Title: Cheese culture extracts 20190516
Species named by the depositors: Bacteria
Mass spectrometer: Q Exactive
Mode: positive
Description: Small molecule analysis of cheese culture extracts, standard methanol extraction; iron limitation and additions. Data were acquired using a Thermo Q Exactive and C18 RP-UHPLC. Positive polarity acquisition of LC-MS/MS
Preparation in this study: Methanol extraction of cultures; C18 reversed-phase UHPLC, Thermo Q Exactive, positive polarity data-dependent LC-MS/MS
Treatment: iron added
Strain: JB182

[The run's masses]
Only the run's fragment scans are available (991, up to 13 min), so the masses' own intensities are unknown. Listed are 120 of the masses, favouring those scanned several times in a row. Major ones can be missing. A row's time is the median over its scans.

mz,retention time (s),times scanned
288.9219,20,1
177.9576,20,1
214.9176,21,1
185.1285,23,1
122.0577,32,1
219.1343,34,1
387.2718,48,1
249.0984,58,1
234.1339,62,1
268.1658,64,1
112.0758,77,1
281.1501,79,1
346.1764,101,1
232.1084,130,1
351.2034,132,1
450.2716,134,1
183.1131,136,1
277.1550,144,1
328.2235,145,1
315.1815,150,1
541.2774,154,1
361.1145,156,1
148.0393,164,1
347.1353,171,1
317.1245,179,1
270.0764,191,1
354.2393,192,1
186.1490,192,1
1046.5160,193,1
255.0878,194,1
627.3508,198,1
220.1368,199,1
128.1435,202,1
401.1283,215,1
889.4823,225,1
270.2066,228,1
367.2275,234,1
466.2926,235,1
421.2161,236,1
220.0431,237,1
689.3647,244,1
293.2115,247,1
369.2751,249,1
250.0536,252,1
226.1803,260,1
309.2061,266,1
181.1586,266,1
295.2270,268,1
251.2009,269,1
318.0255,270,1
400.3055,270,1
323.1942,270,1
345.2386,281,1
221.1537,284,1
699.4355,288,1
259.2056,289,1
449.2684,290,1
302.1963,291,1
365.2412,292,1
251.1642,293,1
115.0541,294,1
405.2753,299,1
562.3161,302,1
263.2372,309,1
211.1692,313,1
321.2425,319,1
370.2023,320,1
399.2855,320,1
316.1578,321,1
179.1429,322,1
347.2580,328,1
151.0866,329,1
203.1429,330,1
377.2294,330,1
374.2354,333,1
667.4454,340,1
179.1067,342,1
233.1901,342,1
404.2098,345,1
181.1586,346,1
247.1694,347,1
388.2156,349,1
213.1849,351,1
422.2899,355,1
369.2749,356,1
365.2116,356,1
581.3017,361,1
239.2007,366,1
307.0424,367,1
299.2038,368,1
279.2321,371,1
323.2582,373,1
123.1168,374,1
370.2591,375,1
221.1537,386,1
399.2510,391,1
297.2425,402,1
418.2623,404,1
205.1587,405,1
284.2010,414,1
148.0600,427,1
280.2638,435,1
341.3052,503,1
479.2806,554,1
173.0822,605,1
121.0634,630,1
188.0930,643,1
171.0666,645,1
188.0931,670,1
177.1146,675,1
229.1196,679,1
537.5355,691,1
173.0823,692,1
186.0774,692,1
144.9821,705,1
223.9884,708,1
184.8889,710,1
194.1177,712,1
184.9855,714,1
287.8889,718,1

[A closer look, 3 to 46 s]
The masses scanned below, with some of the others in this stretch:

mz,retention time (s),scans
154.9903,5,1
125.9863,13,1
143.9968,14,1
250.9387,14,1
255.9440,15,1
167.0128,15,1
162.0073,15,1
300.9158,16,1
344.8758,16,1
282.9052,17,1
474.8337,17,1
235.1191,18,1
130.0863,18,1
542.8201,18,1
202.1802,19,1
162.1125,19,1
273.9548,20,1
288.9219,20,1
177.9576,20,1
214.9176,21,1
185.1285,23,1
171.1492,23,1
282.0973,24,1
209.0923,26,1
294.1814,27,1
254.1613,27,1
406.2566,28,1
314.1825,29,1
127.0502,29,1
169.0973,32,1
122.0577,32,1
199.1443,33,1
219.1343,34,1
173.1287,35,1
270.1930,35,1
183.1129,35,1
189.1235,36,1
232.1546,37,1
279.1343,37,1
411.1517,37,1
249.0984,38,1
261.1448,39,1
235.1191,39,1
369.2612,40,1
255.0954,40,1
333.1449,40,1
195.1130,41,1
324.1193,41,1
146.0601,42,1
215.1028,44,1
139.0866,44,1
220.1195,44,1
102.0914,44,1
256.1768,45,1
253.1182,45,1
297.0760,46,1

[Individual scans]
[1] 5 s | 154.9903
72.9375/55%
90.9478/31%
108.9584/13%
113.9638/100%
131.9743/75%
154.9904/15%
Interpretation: Reads as inorganic or metal-containing ion. Confidence 0.80.

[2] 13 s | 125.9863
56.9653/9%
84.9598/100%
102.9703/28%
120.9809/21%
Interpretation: Likely calcium adduct ion: CaC3H4NO2+. Confidence 0.65.

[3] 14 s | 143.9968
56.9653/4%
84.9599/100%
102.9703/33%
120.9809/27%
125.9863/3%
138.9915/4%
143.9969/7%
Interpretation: Reads as inorganic or metal-containing ion. Confidence 0.80.

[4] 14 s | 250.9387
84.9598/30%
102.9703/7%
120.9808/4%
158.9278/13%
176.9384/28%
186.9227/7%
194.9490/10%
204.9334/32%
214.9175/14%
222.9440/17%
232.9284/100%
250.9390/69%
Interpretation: Reads as inorganic or metal-containing ion. Confidence 0.80.

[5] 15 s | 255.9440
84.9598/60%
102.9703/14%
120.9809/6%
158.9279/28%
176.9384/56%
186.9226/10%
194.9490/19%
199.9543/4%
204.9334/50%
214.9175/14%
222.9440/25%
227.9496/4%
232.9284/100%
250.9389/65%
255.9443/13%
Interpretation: Reads as inorganic or metal-containing ion. Confidence 0.80.

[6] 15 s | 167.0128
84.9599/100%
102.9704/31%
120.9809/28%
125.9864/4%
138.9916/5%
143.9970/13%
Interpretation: Reads as inorganic or metal-containing ion. Confidence 0.80.

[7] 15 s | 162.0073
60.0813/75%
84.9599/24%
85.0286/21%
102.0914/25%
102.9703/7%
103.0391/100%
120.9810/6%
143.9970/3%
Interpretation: Reads as inorganic or metal-containing ion. A better scan would help confirm this. Confidence 0.78.

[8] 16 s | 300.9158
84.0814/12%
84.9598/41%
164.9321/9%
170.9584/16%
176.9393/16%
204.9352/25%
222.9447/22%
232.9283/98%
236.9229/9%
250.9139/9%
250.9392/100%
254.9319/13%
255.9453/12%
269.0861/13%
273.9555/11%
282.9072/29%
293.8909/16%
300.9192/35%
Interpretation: Reads as inorganic or metal-containing ion. Confidence 0.80.

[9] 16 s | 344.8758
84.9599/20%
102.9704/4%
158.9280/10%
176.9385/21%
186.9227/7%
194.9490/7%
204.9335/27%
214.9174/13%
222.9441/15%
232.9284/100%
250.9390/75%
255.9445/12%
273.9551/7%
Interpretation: Reads as inorganic or metal-containing ion. Confidence 0.80.

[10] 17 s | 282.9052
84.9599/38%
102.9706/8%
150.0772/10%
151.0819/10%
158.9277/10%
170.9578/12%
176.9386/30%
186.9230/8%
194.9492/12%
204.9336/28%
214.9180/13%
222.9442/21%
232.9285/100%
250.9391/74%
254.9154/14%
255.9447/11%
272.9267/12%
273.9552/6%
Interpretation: Reads as inorganic or metal-containing ion. Confidence 0.80.

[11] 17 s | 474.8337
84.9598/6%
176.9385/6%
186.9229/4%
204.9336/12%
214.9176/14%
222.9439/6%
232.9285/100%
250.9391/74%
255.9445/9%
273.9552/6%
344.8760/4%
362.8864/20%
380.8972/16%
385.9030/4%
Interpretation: Reads as inorganic or metal-containing ion. Confidence 0.80.

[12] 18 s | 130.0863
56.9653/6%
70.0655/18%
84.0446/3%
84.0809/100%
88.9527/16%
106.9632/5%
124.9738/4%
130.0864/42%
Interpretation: Tentatively Pipecolic acid, O=C(O)C1CCCCN1 (C6H11NO2, [M+H]+). Confidence 0.60.
Peaks: 70.0655 C4H8N+ (C2H4O2 lost); 84.0809 C5H10N+ (CH2O2 lost); 130.0864 C6H12NO2+ (precursor)
Possible structures for C6H11NO2 [M+H]+ (probability): Pipecolic acid, O=C(O)C1CCCCN1 0.60; something else 0.40

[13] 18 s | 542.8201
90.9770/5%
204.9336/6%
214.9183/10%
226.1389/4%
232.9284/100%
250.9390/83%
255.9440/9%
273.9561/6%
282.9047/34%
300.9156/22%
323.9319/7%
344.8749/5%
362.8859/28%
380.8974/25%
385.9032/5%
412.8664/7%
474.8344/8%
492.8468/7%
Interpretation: Reads as inorganic or metal-containing ion. Confidence 0.80.

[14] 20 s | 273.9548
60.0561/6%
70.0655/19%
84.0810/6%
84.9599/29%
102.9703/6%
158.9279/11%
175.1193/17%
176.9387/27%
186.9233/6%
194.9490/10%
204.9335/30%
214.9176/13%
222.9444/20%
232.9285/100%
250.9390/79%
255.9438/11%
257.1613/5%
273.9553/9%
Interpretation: Reads as inorganic or metal-containing ion. Confidence 0.80.

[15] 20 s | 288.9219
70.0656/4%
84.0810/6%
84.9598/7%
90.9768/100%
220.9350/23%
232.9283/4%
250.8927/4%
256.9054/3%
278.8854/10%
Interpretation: Reads as inorganic or metal-containing ion. Confidence 0.65.

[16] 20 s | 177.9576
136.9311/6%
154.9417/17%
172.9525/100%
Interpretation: Reads as inorganic or metal-containing ion. Confidence 0.80.

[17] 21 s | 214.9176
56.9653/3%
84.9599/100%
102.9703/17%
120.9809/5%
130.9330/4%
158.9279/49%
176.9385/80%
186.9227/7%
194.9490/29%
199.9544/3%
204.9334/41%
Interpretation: Reads as inorganic or metal-containing ion. Confidence 0.80.

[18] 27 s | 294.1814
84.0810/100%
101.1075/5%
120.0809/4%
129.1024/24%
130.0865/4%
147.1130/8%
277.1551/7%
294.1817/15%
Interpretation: Tentatively Lysylphenylalanine, NCCCCC(N)C(=O)NC(Cc1ccccc1)C(=O)O or a related isomer (C15H23N3O3, [M+H]+). Confidence 0.53.
Peaks: 84.0810 C5H10N+; 101.1075 C5H13N2+ (C10H11NO3 lost); 120.0809 C8H10N+ (C7H14N2O3 lost); 129.1024 C6H13N2O+ (C9H11NO2 lost); 147.1130 C6H15N2O2+ (C9H9NO lost); 277.1551 C15H21N2O3+ (NH3 lost); 294.1817 C15H24N3O3+ (precursor)
Possible structures for C15H23N3O3 [M+H]+ (probability): Lysylphenylalanine, NCCCCC(N)C(=O)NC(Cc1ccccc1)C(=O)O 0.44; phenylalanyllysine, NCCCCC(NC(=O)C(N)Cc1ccccc1)C(=O)O 0.06; something else 0.50

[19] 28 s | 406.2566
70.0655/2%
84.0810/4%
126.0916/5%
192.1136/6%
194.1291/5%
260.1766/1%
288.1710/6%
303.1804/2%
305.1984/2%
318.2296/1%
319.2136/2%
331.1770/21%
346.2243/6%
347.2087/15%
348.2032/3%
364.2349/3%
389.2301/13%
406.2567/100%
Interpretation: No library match. Formula: undetermined. Mass differences fit NH3 to 389.2301. Small ions: 126.0916 C7H12NO+, 84.0810 C5H10N+, 70.0655 C4H8N+. Commonly read as 84.0810 (lysine or pipecolate immonium), though other structures fit.

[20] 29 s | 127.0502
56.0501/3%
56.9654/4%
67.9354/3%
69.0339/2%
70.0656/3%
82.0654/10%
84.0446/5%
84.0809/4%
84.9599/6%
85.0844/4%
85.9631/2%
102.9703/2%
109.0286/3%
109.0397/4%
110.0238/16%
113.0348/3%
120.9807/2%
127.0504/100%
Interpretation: Tentatively Thymine, Cc1cnc(O)nc1O (C5H6N2O2, [M+H]+).

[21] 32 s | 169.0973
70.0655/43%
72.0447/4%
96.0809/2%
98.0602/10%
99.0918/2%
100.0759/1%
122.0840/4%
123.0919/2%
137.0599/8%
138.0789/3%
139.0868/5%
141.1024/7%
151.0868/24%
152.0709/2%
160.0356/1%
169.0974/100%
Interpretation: Tentatively Cyclo(-Ala-Pro), CC1N=C(O)C2CCCN2C1=O (C8H12N2O2, [M+H]+). Confidence 0.67.
Peaks: 70.0655 C4H8N+ (C4H5NO2 lost); 72.0447 C3H6NO+ (C5H7NO lost); 96.0809 C6H10N+ (C2H3NO2 lost); 98.0602 C5H8NO+ (C3H5NO lost); 99.0918 C5H11N2+ (C3H2O2 lost); 123.0919 C7H11N2+ (CH2O2 lost); 139.0868 C7H11N2O+ (CH2O lost); 141.1024 C7H13N2O+ (CO lost); 151.0868 C8H11N2O+ (H2O lost); 152.0709 C8H10NO2+ (NH3 lost); 169.0974 C8H13N2O2+ (precursor)
Possible structures for C8H12N2O2 [M+H]+ (probability): Cyclo(-Ala-Pro), CC1N=C(O)C2CCCN2C1=O 0.67; something else 0.33

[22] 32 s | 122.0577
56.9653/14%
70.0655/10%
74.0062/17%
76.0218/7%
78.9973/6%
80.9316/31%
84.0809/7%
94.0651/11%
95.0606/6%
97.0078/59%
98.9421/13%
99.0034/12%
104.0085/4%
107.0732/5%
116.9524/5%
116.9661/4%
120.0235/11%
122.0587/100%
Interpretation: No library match. Formula: undetermined. Small ions: 70.0655 C4H8N+. Commonly read as 70.0655 (proline immonium), though other structures fit.

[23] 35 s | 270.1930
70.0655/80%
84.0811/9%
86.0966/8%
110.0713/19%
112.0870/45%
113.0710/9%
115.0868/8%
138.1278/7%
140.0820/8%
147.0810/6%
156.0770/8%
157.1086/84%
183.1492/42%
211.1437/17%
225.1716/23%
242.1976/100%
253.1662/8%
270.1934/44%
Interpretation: Tentatively cyclo(L-Leu-Arg), CC(C)CC1NC(=O)C(CCCNC(=N)N)NC1=O or a related isomer (C12H23N5O2, [M+H]+). Confidence 0.53. Class: Carboxylic acids and derivatives.
Peaks: 70.0655 C4H8N+; 84.0811 C5H10N+ (C7H14N4O2 lost); 86.0966 C5H12N+ (C7H12N4O2 lost); 110.0713 C5H8N3+ (C7H16N2O2 lost); 112.0870 C5H10N3+ (C7H14N2O2 lost); 113.0710 C5H9N2O+ (C7H15N3O lost); 115.0868 C5H11N2O+ (C7H13N3O lost); 138.1278 C9H16N+ (C3H8N4O2 lost); 140.0820 C6H10N3O+ (C6H14N2O lost); 156.0770 C6H10N3O2+ (C6H14N2 lost); 157.1086 C6H13N4O+ (C6H11NO lost); 183.1492 C10H19N2O+ (C2H5N3O lost); 211.1437 C11H19N2O2+ (CH5N3 lost); 225.1716 C11H21N4O+ (CH3NO lost); 242.1976 C11H24N5O+ (CO lost); 253.1662 C12H21N4O2+ (NH3 lost); 270.1934 C12H24N5O2+ (precursor)

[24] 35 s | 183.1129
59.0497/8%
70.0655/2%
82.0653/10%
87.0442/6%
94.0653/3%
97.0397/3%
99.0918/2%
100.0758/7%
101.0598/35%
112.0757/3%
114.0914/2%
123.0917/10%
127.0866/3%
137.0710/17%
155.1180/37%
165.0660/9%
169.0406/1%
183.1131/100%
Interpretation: Best ion formula, uncertain: C9H15N2O2+. Confidence 0.86.
Peaks: 59.0497 C3H7O+ (C6H8N2O lost); 70.0655 C4H8N+ (C5H7NO2 lost); 82.0653 C5H8N+ (C4H7NO2 lost); 87.0442 C4H7O2+ (C5H8N2 lost); 94.0653 C6H8N+ (C3H7NO2 lost); 97.0397 C4H5N2O+ (C5H10O lost); 99.0918 C5H11N2+ (C4H4O2 lost); 100.0758 C5H10NO+ (C4H5NO lost); 101.0598 C5H9O2+ (C4H6N2 lost); 112.0757 C6H10NO+ (C3H5NO lost); 114.0914 C6H12NO+ (C3H3NO lost); 123.0917 C7H11N2+ (C2H4O2 lost); 127.0866 C6H11N2O+ (C3H4O lost); 137.0710 C7H9N2O+ (C2H6O lost); 155.1180 C8H15N2O+ (CO lost); 183.1131 C9H15N2O2+ (precursor)

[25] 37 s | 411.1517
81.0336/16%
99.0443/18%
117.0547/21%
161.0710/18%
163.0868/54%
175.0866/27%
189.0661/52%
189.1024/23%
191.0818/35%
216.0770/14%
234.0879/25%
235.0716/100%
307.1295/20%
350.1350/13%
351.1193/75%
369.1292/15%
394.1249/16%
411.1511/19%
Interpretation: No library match. Ranked ion formulas (unconfirmed): C17H23N4O8+, score 0.75. If right, neutral C17H22N4O8, [M+H]+. If C17H23N4O8+: assigned ions: 394.1249 C17H20N3O8+, 369.1292 C16H21N2O8+, 351.1193 C16H19N2O7+, 350.1350 C16H20N3O6+, 307.1295 C15H19N2O5+, 235.0716 C11H11N2O4+, 234.0879 C11H12N3O3+, 216.0770 C11H10N3O2+, 191.0818 C10H11N2O2+, 189.1024 C11H13N2O+, 189.0661 C10H9N2O2+, 175.0866 C10H11N2O+, 163.0868 C9H11N2O+, 161.0710 C9H9N2O+, 117.0547 C5H9O3+, 99.0443 C5H7O2+, 81.0336 C5H5O+. Mass differences fit NH3 to 394.1249.

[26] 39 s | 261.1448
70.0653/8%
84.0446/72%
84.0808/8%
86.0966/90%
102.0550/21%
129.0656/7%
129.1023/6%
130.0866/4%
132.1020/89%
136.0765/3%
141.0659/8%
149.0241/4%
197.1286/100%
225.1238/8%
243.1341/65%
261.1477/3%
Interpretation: Tentatively Glu-Leu, CC(C)CC(NC(=O)C(N)CCC(=O)O)C(=O)O or a related isomer (C11H20N2O5, [M+H]+). Confidence 0.52. Class: Carboxylic acids and derivatives.
Peaks: 70.0653 C4H8N+ (C7H13NO5 lost); 84.0446 C4H6NO+ (C7H15NO4 lost); 84.0808 C5H10N+ (C6H11NO5 lost); 86.0966 C5H12N+ (C6H9NO5 lost); 102.0550 C4H8NO2+ (C7H13NO3 lost); 129.0656 C5H9N2O2+ (C6H12O3 lost); 129.1023 C6H13N2O+ (C5H8O4 lost); 132.1020 C6H14NO2+ (C5H7NO3 lost); 141.0659 C6H9N2O2+ (C5H12O3 lost); 197.1286 C10H17N2O2+ (CH2O2 + H2O lost); 225.1238 C11H17N2O3+ (2 H2O lost); 243.1341 C11H19N2O4+ (H2O lost); 261.1477 C11H21N2O5+ (precursor)
Possible structures for C11H20N2O5 [M+H]+ (probability): Glu-Leu, CC(C)CC(NC(=O)C(N)CCC(=O)O)C(=O)O 0.35; glutamylisoleucine, CCC(C)C(NC(=O)C(N)CCC(=O)O)C(=O)O 0.04; something else 0.61

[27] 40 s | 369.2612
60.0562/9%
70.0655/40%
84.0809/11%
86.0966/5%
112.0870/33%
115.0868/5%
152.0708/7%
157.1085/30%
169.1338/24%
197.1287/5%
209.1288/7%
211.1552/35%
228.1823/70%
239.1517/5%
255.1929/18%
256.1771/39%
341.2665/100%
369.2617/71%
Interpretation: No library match. Ranked ion formulas (unconfirmed): C17H33N6O3+, score 0.82. If right, neutral C17H32N6O3, [M+H]+. If C17H33N6O3+: fragment formulas: 341.2665 C16H33N6O2+, 256.1771 C11H22N5O2+, 255.1929 C11H23N6O+, 228.1823 C10H22N5O+, 211.1552 C10H19N4O+, 209.1288 C11H17N2O2+, 197.1287 C10H17N2O2+, 169.1338 C9H17N2O+, 157.1085 C6H13N4O+, 152.0708 C8H10NO2+, 115.0868 C5H11N2O+, 112.0870 C5H10N3+, 86.0966 C5H12N+, 84.0809 C5H10N+, 70.0655 C4H8N+. Mass differences fit CO to 341.2665.

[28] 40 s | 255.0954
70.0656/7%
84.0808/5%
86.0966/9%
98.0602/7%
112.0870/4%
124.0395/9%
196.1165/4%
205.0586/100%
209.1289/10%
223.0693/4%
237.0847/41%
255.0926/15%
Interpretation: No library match. Ranked ion formulas (unconfirmed): C9H16N2NaO5+, score 0.68. If right, neutral C9H16N2O5, [M+Na]+. If C9H16N2NaO5+: assigned product ions: 237.0847 C9H14N2NaO4+, 124.0395 C6H6NO2+, 98.0602 C5H8NO+, 86.0966 C5H12N+, 84.0808 C5H10N+, 70.0656 C4H8N+. Mass differences fit H2O to 237.0847.

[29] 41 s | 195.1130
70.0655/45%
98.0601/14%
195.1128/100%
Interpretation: Tentatively O=C1C2CCCN2C(=O)C2CCCN12 or a related isomer (C10H14N2O2, [M+H]+). Confidence 0.65.
Peaks: 70.0655 C4H8N+ (C6H7NO2 lost); 98.0601 C5H8NO+ (C5H7NO lost); 195.1128 C10H15N2O2+ (precursor)

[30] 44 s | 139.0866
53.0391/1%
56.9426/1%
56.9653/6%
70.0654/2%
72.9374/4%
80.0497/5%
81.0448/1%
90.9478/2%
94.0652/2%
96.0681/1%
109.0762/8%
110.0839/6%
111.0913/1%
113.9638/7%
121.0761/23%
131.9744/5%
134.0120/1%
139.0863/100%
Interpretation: C7H11N2O+; most likely C7H10N2O as [M+H]+. No structure assigned. Confidence 0.89.
Peaks: 53.0391 C4H5+ (C3H6N2O lost); 70.0654 C4H8N+ (C3H3NO lost); 80.0497 C5H6N+ (C2H5NO lost); 81.0448 C4H5N2+ (C3H6O lost); 94.0652 C6H8N+ (CH3NO lost); 109.0762 C6H9N2+ (CH2O lost); 111.0913 C6H11N2+ (CO lost); 121.0761 C7H9N2+ (H2O lost); 139.0863 C7H11N2O+ (precursor)

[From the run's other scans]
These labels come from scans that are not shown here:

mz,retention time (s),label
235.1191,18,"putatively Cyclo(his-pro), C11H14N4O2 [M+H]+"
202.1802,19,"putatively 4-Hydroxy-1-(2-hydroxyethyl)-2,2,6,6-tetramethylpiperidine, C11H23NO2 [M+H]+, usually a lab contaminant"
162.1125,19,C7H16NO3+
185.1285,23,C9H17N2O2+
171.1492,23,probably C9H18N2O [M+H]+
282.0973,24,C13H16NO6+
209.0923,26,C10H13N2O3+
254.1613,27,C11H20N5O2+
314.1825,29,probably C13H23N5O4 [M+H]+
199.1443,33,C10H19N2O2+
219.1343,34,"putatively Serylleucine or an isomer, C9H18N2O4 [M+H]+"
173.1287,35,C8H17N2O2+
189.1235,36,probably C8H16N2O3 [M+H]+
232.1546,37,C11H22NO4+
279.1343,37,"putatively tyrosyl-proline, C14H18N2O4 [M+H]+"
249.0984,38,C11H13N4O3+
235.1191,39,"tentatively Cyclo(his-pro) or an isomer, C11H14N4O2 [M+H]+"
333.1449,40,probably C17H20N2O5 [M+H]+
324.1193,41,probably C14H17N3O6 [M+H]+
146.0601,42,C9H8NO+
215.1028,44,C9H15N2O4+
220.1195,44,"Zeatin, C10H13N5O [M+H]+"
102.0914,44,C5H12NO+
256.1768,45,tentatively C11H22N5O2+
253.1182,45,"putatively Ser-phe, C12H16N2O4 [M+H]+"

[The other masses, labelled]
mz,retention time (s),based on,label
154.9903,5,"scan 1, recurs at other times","probably an inorganic or metal-containing ion (perhaps background, or a peak's tail)"
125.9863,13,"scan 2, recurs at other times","probably a calcium adduct ion (perhaps background, or a peak's tail)"
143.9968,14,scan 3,probably an inorganic or metal-containing ion
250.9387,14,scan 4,probably an inorganic or metal-containing ion
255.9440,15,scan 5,probably an inorganic or metal-containing ion
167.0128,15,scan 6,probably an inorganic or metal-containing ion
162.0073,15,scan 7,probably an inorganic or metal-containing ion
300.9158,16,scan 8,probably an inorganic or metal-containing ion
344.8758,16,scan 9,probably an inorganic or metal-containing ion
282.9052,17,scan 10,probably an inorganic or metal-containing ion
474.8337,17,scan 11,probably an inorganic or metal-containing ion
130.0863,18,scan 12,"tentatively Pipecolic acid, C6H11NO2 [M+H]+"
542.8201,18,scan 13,probably an inorganic or metal-containing ion
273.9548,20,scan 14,probably an inorganic or metal-containing ion
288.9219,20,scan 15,probably an inorganic or metal-containing ion
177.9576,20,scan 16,probably an inorganic or metal-containing ion
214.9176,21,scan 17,probably an inorganic or metal-containing ion
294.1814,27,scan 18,"tentatively Lysylphenylalanine or an isomer, C15H23N3O3 [M+H]+"
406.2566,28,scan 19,unknown
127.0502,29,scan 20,"tentatively Thymine, C5H6N2O2 [M+H]+"
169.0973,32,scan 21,"tentatively Cyclo(-Ala-Pro), C8H12N2O2 [M+H]+"
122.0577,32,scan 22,unknown
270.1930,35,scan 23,"tentatively cyclo(L-Leu-Arg) or an isomer, C12H23N5O2 [M+H]+"
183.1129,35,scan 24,tentatively C9H15N2O2+
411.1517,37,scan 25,unknown
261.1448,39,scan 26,"tentatively Glu-Leu or an isomer, C11H20N2O5 [M+H]+"
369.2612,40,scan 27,unknown
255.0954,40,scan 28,unknown
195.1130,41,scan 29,"tentatively O=C1C2CCCN2C(=O)C2CCCN12 or an isomer, C10H14N2O2 [M+H]+"
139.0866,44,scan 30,probably C7H10N2O [M+H]+
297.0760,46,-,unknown